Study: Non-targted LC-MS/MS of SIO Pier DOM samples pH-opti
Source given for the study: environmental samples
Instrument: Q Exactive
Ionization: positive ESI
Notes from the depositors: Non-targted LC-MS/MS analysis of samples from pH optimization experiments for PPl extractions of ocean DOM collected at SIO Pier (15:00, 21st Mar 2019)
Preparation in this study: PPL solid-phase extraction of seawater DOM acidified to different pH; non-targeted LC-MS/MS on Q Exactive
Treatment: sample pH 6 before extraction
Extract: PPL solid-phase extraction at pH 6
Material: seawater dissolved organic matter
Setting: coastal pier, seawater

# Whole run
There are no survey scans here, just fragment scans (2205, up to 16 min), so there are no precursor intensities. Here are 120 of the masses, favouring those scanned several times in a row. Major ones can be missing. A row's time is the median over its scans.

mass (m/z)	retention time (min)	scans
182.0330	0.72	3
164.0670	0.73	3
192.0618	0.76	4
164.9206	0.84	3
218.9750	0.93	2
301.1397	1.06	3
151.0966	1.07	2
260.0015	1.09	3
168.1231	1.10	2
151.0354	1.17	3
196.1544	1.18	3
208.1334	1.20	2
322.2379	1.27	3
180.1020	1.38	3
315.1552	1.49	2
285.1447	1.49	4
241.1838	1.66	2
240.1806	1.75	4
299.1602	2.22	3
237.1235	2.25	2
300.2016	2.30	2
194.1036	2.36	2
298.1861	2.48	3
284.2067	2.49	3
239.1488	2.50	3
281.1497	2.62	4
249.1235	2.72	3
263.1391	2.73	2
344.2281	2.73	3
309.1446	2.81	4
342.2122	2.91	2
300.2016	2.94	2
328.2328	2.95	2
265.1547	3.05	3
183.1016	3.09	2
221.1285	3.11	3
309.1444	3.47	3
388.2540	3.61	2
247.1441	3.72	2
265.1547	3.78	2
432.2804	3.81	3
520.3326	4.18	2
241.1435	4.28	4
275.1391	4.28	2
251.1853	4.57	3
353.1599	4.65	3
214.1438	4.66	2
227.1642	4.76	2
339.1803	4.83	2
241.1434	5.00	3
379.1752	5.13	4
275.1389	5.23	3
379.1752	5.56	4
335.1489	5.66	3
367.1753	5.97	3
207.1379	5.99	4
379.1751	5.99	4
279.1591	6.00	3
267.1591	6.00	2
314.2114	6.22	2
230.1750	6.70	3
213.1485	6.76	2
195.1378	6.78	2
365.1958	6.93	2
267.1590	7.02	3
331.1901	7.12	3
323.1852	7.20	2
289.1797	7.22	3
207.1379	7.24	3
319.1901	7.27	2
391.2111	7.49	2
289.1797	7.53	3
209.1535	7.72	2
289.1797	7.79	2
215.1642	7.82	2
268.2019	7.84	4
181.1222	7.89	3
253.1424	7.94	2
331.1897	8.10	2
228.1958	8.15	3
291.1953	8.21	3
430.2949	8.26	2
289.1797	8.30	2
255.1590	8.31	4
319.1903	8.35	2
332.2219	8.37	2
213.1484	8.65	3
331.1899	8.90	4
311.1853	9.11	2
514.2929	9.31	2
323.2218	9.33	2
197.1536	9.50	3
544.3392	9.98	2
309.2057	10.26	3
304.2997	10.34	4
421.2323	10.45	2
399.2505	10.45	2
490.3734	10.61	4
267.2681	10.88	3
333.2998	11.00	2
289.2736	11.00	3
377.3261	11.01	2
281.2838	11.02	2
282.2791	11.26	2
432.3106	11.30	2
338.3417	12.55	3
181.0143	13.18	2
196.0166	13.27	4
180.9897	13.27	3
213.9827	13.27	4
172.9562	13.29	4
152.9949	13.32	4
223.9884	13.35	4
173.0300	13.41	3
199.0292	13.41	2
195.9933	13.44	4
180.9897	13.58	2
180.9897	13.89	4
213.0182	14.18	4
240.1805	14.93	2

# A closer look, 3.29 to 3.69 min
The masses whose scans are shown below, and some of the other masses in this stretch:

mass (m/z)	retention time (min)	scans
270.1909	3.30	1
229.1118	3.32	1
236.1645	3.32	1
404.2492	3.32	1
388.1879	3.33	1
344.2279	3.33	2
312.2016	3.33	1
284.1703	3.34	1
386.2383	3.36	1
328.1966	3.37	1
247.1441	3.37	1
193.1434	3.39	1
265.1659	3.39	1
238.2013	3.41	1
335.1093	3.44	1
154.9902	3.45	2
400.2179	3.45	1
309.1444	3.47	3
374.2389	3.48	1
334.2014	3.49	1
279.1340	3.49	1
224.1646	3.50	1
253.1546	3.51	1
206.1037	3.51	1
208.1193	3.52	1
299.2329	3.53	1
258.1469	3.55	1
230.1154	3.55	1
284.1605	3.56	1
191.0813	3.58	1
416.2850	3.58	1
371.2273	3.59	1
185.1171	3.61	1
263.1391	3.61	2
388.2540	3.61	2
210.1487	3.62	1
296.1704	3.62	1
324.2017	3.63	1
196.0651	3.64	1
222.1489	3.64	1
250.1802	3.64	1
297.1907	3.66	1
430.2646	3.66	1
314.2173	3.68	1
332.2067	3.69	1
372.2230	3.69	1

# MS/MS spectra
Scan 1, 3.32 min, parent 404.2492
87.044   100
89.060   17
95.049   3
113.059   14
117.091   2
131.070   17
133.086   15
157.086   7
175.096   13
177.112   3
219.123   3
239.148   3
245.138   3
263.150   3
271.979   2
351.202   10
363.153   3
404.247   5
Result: Ion formula C16H38NO10+; adduct and structure open. This ion alone may not settle the call.
Peak formulas, by exact mass: 87.044 C4H7O2+; 89.060 C4H9O2+; 113.059 C6H9O2+; 131.070 C6H11O3+; 133.086 C6H13O3+; 157.086 C8H13O3+; 175.096 C8H15O4+; 351.202 C16H31O8+ (loss of 2 H2O + NH3); 404.247 C16H38NO10+ precursor

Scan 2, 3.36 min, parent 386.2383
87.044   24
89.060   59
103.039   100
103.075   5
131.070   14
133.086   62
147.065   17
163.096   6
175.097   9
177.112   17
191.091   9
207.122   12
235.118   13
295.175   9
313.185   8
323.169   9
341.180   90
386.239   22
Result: Likely formula C16H32O9 ([M+NH4]+, ion C16H36NO9+).
Peak formulas, by exact mass: 87.044 C4H7O2+; 89.060 C4H9O2+; 103.039 C4H7O3+; 103.075 C5H11O2+; 131.070 C6H11O3+; 133.086 C6H13O3+; 147.065 C6H11O4+; 163.096 C7H15O4+; 175.097 C8H15O4+; 177.112 C8H17O4+; 191.091 C8H15O5+; 207.122 C9H19O5+ (loss of C7H17NO4); 295.175 C13H27O7+ (loss of C3H9NO2); 313.185 C13H29O8+ (loss of C3H7NO); 323.169 C14H27O8+; 341.180 C14H29O9+ (loss of C2H7N); 386.239 C16H36NO9+ precursor
Possible structures for C16H32O9 [M+NH4]+ (probability): CCOC(=O)COCCOCCOCCOCCOCCOCCO: 14%; not listed: 86%

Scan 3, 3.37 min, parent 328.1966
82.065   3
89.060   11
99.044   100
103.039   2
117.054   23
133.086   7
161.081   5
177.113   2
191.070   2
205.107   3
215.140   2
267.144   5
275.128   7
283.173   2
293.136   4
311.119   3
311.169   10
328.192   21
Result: Likely formula C13H26O8 ([M+NH4]+, ion C13H30NO8+).
Peak formulas, by exact mass: 89.060 C4H9O2+; 99.044 C5H7O2+; 117.054 C5H9O3+; 133.086 C6H13O3+ (loss of C7H17NO5); 161.081 C7H13O4+; 267.144 C11H23O7+ (loss of C2H7NO); 311.169 C13H27O8+ (loss of NH3); 328.192 C13H30NO8+ precursor

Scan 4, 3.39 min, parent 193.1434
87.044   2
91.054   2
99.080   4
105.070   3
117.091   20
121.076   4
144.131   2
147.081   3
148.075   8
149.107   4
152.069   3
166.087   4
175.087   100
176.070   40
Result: Ion formula probably C9H21O4+. This scan alone may not settle the call. Much of the strong signal is not assigned to this ion.

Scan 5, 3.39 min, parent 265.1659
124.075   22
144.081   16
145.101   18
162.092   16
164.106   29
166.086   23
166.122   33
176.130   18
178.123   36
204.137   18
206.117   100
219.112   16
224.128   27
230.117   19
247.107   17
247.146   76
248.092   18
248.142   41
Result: Fragments with one fitting formula: 166.122 C10H16NO+, 164.106 C10H14NO+, 145.101 C11H13+, 144.081 C10H10N+, 124.075 C7H10NO+.

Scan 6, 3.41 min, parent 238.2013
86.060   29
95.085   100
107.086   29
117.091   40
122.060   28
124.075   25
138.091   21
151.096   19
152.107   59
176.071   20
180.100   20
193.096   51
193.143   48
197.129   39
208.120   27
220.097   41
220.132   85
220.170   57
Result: Ion formula probably C11H28NO4+. This spectrum alone may not be enough to confirm it.

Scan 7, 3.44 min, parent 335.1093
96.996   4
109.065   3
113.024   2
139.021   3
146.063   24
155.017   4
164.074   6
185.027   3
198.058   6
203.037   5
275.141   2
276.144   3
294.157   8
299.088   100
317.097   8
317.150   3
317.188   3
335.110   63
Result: Ion formula probably C13H23N2O4S2+.
Peak formulas, by exact mass: 146.063 C6H12NOS+ (loss of C7H11NO3S); 155.017 C7H7O2S+ (loss of C6H16N2O2S); 164.074 C6H14NO2S+ (loss of C7H9NO2S); 198.058 C9H12NO2S+ (loss of C4H11NO2S); 203.037 C8H11O4S+ (loss of C5H12N2S); 299.088 C13H19N2O2S2+ (loss of 2 H2O); 335.110 C13H23N2O4S2+ precursor

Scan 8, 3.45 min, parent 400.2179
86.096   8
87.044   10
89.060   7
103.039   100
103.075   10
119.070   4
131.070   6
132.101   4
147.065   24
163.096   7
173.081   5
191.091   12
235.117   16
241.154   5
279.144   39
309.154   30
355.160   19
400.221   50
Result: Tentative formulas, best first: C16H34NO10+ 0.82. Under C16H34NO10+: assigned ions: 355.160 C14H27O10+, 309.154 C13H25O8+, 279.144 C12H23O7+, 235.117 C10H19O6+, 191.091 C8H15O5+, 173.081 C8H13O4+, 163.096 C7H15O4+, 147.065 C6H11O4+, 131.070 C6H11O3+, 119.070 C5H11O3+, 103.075 C5H11O2+, 103.039 C4H7O3+, 89.060 C4H9O2+, 87.044 C4H7O2+. Precursor loses C2H7N to 355.160, C3H9NO2 to 309.154.

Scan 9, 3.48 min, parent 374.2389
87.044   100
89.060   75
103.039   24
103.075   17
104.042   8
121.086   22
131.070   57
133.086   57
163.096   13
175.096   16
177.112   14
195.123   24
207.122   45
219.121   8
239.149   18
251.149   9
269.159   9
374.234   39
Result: Likely formula C15H32O9 ([M+NH4]+, ion C15H36NO9+). Class: Organooxygen compounds. This scan alone may not settle the call.
Peak formulas, by exact mass: 87.044 C4H7O2+; 89.060 C4H9O2+; 103.039 C4H7O3+; 103.075 C5H11O2+; 121.086 C5H13O3+; 131.070 C6H11O3+; 133.086 C6H13O3+; 163.096 C7H15O4+; 175.096 C8H15O4+; 177.112 C8H17O4+; 195.123 C8H19O5+ (loss of C7H17NO4); 239.149 C10H23O6+ (loss of C5H13NO3); 269.159 C11H25O7+ (loss of C4H11NO2); 374.234 C15H36NO9+ precursor
Possible structures for C15H32O9 [M+NH4]+ (probability): OCCOCCOCCOCCOCCOCCOCC(O)CO: 13%; not listed: 87%

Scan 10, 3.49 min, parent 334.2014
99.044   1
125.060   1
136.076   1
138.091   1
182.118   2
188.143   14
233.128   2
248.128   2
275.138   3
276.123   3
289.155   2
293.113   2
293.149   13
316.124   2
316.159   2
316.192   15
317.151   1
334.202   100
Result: Likely formula C19H27NO4 ([M+H]+, ion C19H28NO4+).

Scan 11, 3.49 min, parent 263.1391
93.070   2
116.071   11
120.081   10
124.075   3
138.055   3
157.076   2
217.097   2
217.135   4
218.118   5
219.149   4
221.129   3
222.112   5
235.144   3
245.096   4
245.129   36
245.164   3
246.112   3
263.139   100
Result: Ion formula C14H19N2O3+; adduct and structure open.
Peak formulas, by exact mass: 93.070 C7H9+ (loss of C7H10N2O3); 116.071 C5H10NO2+ (loss of C9H9NO); 120.081 C8H10N+ (loss of C6H9NO3); 124.075 C7H10NO+ (loss of C7H9NO2); 138.055 C7H8NO2+ (loss of C7H11NO); 157.076 C10H9N2+ (loss of C4H10O3); 217.097 C12H13N2O2+ (loss of C2H6O); 218.118 C13H16NO2+ (loss of CH3NO); 219.149 C13H19N2O+ (loss of CO2); 221.129 C12H17N2O2+ (loss of C2H2O); 222.112 C12H16NO3+ (loss of C2H3N); 235.144 C13H19N2O2+ (loss of CO); 245.129 C14H17N2O2+ (loss of H2O); 246.112 C14H16NO3+ (loss of NH3); 263.139 C14H19N2O3+ precursor

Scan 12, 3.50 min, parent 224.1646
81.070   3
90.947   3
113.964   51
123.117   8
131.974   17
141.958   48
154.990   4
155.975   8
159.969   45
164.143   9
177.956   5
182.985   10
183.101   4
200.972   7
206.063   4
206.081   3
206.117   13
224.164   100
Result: Ion formula probably C13H22NO2+. This spectrum alone may not be enough to confirm it. Much of the strong signal is not assigned to this ion.

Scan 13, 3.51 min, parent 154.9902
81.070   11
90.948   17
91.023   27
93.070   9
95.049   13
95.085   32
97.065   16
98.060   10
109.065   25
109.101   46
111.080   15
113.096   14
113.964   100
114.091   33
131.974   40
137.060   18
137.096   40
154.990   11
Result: Likely iron adduct ion: FeC4H7N2O+.

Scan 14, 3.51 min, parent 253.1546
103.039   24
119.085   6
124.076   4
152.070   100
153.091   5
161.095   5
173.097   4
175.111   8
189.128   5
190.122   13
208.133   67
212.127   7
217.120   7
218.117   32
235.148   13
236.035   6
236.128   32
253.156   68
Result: Ion formula probably C13H21N2O3+.
Peak formulas, by exact mass: 103.039 C4H7O3+ (loss of C9H14N2); 119.085 C9H11+ (loss of C4H10N2O3); 124.076 C7H10NO+ (loss of C6H11NO2); 152.070 C8H10NO2+ (loss of C5H11NO); 153.091 C9H13O2+ (loss of C4H8N2O); 161.095 C11H13O+ (loss of C2H8N2O2); 173.097 C12H13O+; 175.111 C12H15O+ (loss of CH6N2O2); 190.122 C12H16NO+ (loss of CH5NO2); 208.133 C12H18NO2+ (loss of CH3NO); 212.127 C11H18NO3+ (loss of C2H3N); 218.117 C13H16NO2+ (loss of H2O + NH3); 236.128 C13H18NO3+ (loss of NH3); 253.156 C13H21N2O3+ precursor

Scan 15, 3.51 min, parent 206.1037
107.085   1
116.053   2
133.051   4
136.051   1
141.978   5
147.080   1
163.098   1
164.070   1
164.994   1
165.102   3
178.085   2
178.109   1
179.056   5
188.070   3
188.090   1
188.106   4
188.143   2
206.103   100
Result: Precursor loses CO to 178.109, HNCO to 163.098. Fragments with one fitting formula: 165.102 C9H13N2O+, 163.098 C8H11N4+, 147.080 C10H11O+, 133.051 C6H5N4+.

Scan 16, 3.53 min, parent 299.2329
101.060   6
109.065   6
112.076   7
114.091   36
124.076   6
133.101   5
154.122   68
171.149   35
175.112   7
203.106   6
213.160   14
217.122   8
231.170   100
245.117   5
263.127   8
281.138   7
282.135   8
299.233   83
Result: Ion formula C16H31N2O3+; adduct and structure open.
Peak formulas, by exact mass: 101.060 C5H9O2+ (loss of C11H22N2O); 109.065 C7H9O+ (loss of C9H22N2O2); 112.076 C6H10NO+ (loss of C10H21NO2); 114.091 C6H12NO+ (loss of C10H19NO2); 124.076 C7H10NO+ (loss of C9H21NO2); 133.101 C10H13+; 154.122 C9H16NO+ (loss of C7H15NO2); 171.149 C9H19N2O+ (loss of C7H12O2); 213.160 C11H21N2O2+ (loss of C5H10O); 231.170 C11H23N2O3+ (loss of C5H8); 299.233 C16H31N2O3+ precursor

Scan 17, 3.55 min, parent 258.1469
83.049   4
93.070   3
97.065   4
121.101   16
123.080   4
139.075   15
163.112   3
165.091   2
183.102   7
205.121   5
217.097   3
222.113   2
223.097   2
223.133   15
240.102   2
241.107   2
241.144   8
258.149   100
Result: Fragments with one fitting formula: 165.091 C10H13O2+, 163.112 C11H15O+, 139.075 C8H11O2+, 123.080 C8H11O+, 121.101 C9H13+, 97.065 C6H9O+, 93.070 C7H9+, 83.049 C5H7O+.

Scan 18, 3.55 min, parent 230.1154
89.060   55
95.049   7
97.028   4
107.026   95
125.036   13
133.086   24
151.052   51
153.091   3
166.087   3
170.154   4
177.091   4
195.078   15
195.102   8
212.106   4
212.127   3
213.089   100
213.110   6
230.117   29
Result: [M+NH4]+ of C8H17ClO4, probably 2-[2-[2-(2-chloroethoxy)ethoxy]ethoxy]ethanol, OCCOCCOCCOCCCl. Class: Organooxygen compounds.
Peak formulas, by exact mass: 89.060 C4H9O2+ (*CCOCCO); 95.049 C6H7O+; 107.026 C4H8ClO+ (*CCOCCCl); 125.036 C4H10ClO2+ (*OCCOCCCl); 133.086 C6H13O3+ (*CCOCCOCCO); 151.052 C6H12ClO2+ (*CCOCCOCCCl); 195.078 C8H16ClO3+ (loss of H2O + NH3); 213.089 C8H18ClO4+ (loss of NH3); 230.117 C8H21ClNO4+ precursor
Possible structures for C8H17ClO4 [M+NH4]+ (probability): 2-[2-[2-(2-chloroethoxy)ethoxy]ethoxy]ethanol, OCCOCCOCCOCCCl: 71%; not listed: 29%

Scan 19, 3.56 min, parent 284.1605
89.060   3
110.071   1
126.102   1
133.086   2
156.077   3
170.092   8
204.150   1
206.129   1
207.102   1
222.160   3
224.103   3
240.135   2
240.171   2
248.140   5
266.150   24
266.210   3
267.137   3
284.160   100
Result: Ion formula probably C13H22N3O4+.
Peak formulas, by exact mass: 89.060 C4H9O2+ (loss of C9H13N3O2); 110.071 C5H8N3+ (loss of C8H14O4); 126.102 C6H12N3+ (loss of C7H10O4); 133.086 C6H13O3+ (loss of C7H9N3O); 156.077 C6H10N3O2+ (loss of C7H12O2); 170.092 C7H12N3O2+ (loss of C6H10O2); 204.150 C12H18N3+ (loss of CH4O4); 206.129 C11H16N3O+ (loss of C2H6O3); 207.102 C12H15O3+ (loss of CH7N3O); 222.160 C12H20N3O+ (loss of CH2O3); 224.103 C10H14N3O3+ (loss of C3H8O); 240.135 C11H18N3O3+ (loss of C2H4O); 240.171 C12H22N3O2+ (loss of CO2); 266.150 C13H20N3O3+ (loss of H2O); 284.160 C13H22N3O4+ precursor

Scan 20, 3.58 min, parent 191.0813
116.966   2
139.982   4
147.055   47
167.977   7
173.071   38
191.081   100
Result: Ion formula C10H11N2O2+; adduct and structure open.
Peak formulas, by exact mass: 147.055 C8H7N2O+ (loss of C2H4O); 173.071 C10H9N2O+ (loss of H2O); 191.081 C10H11N2O2+ precursor
Possible structures for C10H10N2O2 [M+H]+ (probability): 3-(2-Hydroxyethyl)quinazolin-4(3H)-one, O=c1c2ccccc2ncn1CCO: 10%; not listed: 90%

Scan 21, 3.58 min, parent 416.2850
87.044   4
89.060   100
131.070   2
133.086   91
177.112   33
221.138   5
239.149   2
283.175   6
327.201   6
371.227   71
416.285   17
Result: Likely formula C18H38O9 ([M+NH4]+, ion C18H42NO9+). Class: Organooxygen compounds.
Peak formulas, by exact mass: 89.060 C4H9O2+; 133.086 C6H13O3+; 177.112 C8H17O4+; 221.138 C10H21O5+; 283.175 C12H27O7+ (loss of C6H15NO2); 327.201 C14H31O8+ (loss of C4H11NO); 371.227 C16H35O9+ (loss of C2H7N); 416.285 C18H42NO9+ precursor
Possible structures for C18H38O9 [M+NH4]+ (probability): 3,6,9,12,15,18,21,24-octaoxahexacosan-1-ol, CCOCCOCCOCCOCCOCCOCCOCCOCCO: 41%; not listed: 59%

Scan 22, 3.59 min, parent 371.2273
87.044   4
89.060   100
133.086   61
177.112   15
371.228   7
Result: Ion formula C16H35O9+; adduct and structure open. Class: Organooxygen compounds.
Peak formulas, by exact mass: 89.060 C4H9O2+; 133.086 C6H13O3+; 177.112 C8H17O4+ (loss of C8H18O5); 371.228 C16H35O9+ precursor

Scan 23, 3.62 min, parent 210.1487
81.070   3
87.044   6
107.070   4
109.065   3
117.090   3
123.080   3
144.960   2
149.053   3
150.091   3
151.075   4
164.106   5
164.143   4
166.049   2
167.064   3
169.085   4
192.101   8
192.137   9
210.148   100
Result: Ion formula C12H20NO2+; adduct and structure open.
Peak formulas, by exact mass: 81.070 C6H9+ (loss of C6H11NO2); 87.044 C4H7O2+ (loss of C8H13N); 109.065 C7H9O+ (loss of C5H11NO); 117.090 C6H13O2+ (loss of C6H7N); 123.080 C8H11O+ (loss of C4H9NO); 150.091 C9H12NO+ (loss of C3H8O); 151.075 C9H11O2+ (loss of C3H9N); 164.106 C10H14NO+ (loss of C2H6O); 164.143 C11H18N+ (loss of CH2O2); 192.137 C12H18NO+ (loss of H2O); 210.148 C12H20NO2+ precursor

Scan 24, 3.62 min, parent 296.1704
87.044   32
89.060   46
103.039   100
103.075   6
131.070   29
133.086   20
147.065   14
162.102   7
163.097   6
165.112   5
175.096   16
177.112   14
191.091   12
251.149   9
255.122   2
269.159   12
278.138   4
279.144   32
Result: Tentatively 1,4,7,10,13,16-hexaoxacyclooctadecan-2-one, O=C1COCCOCCOCCOCCOCCO1 (C12H22O7, [M+NH4]+).
Peak formulas, by exact mass: 87.044 C4H7O2+; 89.060 C4H9O2+; 103.039 C4H7O3+ (loss of C8H19NO4); 103.075 C5H11O2+ (loss of C7H15NO5); 131.070 C6H11O3+ (loss of C6H15NO4); 133.086 C6H13O3+ (loss of C6H13NO4); 147.065 C6H11O4+ (loss of C6H15NO3); 163.097 C7H15O4+ (loss of C5H11NO3); 165.112 C7H17O4+ (loss of C5H9NO3); 175.096 C8H15O4+ (loss of C4H11NO3); 177.112 C8H17O4+ (loss of C4H9NO3); 191.091 C8H15O5+ (loss of C4H11NO2); 251.149 C11H23O6+ (loss of CH3NO); 269.159 C11H25O7+ (loss of HCN); 279.144 C12H23O7+ (loss of NH3)
Possible structures for C12H22O7 [M+NH4]+ (probability): 1,4,7,10,13,16-hexaoxacyclooctadecan-2-one, O=C1COCCOCCOCCOCCOCCO1: 66%; not listed: 34%

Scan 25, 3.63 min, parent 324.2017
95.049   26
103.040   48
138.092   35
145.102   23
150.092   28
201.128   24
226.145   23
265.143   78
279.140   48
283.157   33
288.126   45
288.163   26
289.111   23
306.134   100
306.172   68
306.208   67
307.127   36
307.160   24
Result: Ion formula probably C14H30NO7+. This ion alone may not settle the call.

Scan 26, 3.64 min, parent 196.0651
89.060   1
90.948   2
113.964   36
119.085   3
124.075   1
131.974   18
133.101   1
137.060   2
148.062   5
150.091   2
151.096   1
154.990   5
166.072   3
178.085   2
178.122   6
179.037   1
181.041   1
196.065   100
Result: Likely formula C7H9N5S ([M+H]+, ion C7H10N5S+).

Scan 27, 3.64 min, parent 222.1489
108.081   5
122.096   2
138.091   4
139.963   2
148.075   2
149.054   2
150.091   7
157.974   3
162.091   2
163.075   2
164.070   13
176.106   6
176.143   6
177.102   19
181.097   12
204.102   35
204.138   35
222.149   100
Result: Ion formula C13H20NO2+; adduct and structure open.

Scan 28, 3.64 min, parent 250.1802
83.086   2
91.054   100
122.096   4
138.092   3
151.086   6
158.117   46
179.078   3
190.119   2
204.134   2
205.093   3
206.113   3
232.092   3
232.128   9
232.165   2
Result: Tentative formulas, best first: C15H24NO2+ 0.78. The first would be C15H23NO2 as [M+H]+. Under C15H24NO2+: peaks explained: 158.117 C8H16NO2+, 122.096 C8H12N+, 91.054 C7H7+.

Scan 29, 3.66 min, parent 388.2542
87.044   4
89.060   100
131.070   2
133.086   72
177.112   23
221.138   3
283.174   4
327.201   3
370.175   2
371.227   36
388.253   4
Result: C16H34O9, seen as [M+NH4]+; assigned to Octaethylene glycol, OCCOCCOCCOCCOCCOCCOCCOCCO. Class: Organooxygen compounds.
Peak formulas, by exact mass: 87.044 C4H7O2+; 89.060 C4H9O2+ (*CCOCCO); 133.086 C6H13O3+ (*CCOCCOCCO); 177.112 C8H17O4+ (*CCOCCOCCOCCO); 283.174 C12H27O7+ (*OCCOCCOCCOCCOCCOCCO); 371.227 C16H35O9+ (loss of NH3); 388.253 C16H38NO9+ precursor
Possible structures for C16H34O9 [M+NH4]+ (probability): Octaethylene glycol, OCCOCCOCCOCCOCCOCCOCCOCCO: 91%; not listed: 9%

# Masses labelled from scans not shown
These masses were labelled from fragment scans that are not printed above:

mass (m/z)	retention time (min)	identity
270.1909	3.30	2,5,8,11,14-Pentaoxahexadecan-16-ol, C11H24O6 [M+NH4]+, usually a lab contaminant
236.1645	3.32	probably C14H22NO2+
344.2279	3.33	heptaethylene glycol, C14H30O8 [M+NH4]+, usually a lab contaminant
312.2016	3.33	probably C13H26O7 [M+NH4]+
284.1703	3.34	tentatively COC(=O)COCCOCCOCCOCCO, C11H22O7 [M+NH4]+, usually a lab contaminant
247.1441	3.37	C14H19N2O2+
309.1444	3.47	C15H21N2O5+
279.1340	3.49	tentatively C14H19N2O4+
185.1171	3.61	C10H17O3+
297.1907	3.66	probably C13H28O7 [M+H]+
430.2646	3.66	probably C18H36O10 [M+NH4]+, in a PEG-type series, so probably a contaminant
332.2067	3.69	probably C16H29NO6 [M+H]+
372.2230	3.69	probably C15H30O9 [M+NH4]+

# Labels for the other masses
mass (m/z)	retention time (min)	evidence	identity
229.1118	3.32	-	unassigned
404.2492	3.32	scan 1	probably C16H38NO10+
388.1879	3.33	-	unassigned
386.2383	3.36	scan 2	probably C16H32O9 [M+NH4]+, in a PEG-type series, so probably a contaminant
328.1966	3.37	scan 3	probably C13H26O8 [M+NH4]+
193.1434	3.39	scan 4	tentatively C9H21O4+ (the spectrum may be mixed)
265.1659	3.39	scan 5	unassigned
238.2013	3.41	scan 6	tentatively C11H28NO4+
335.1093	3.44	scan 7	tentatively C13H23N2O4S2+
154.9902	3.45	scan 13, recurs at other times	probably an iron adduct ion (perhaps background, or a peak's tail)
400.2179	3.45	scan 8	unassigned
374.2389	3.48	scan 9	probably C15H32O9 [M+NH4]+
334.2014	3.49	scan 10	probably C19H27NO4 [M+H]+
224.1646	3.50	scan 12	tentatively C13H22NO2+ (the spectrum may be mixed)
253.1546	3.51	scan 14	tentatively C13H21N2O3+
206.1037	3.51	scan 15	unassigned
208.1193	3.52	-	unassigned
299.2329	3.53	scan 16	C16H31N2O3+
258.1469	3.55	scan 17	unassigned
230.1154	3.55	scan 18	likely 2-[2-[2-(2-chloroethoxy)ethoxy]ethoxy]ethanol, C8H17ClO4 [M+NH4]+, usually a lab contaminant
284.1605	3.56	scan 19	tentatively C13H22N3O4+
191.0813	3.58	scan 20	C10H11N2O2+
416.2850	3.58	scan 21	probably C18H38O9 [M+NH4]+, in a PEG-type series, so probably a contaminant
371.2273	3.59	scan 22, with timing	probably [M+H]+ of the molecule that gives 388.2540 (Octaethylene glycol), usually a lab contaminant
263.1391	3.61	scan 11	C14H19N2O3+
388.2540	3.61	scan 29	Octaethylene glycol, C16H34O9 [M+NH4]+, usually a lab contaminant
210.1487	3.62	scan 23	C12H20NO2+
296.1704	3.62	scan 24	tentatively 1,4,7,10,13,16-hexaoxacyclooctadecan-2-one, C12H22O7 [M+NH4]+, usually a lab contaminant
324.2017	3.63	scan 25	tentatively C14H30NO7+
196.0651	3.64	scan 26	probably C7H9N5S [M+H]+
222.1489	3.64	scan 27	probably C13H20NO2+
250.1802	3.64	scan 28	unassigned
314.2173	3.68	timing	probably [M+NH4]+ of the molecule that gives 297.1907 (C13H28O7)

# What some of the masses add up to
- At 3.61 min, 2 masses probably come from one molecule, Octaethylene glycol (C16H34O9), usually a lab contaminant: 388.2540 [M+NH4]+ and 371.2273 [M+H]+.
- At 3.66 min, 2 masses probably come from one molecule, C13H28O7: 297.1907 [M+H]+ and 314.2173 [M+NH4]+.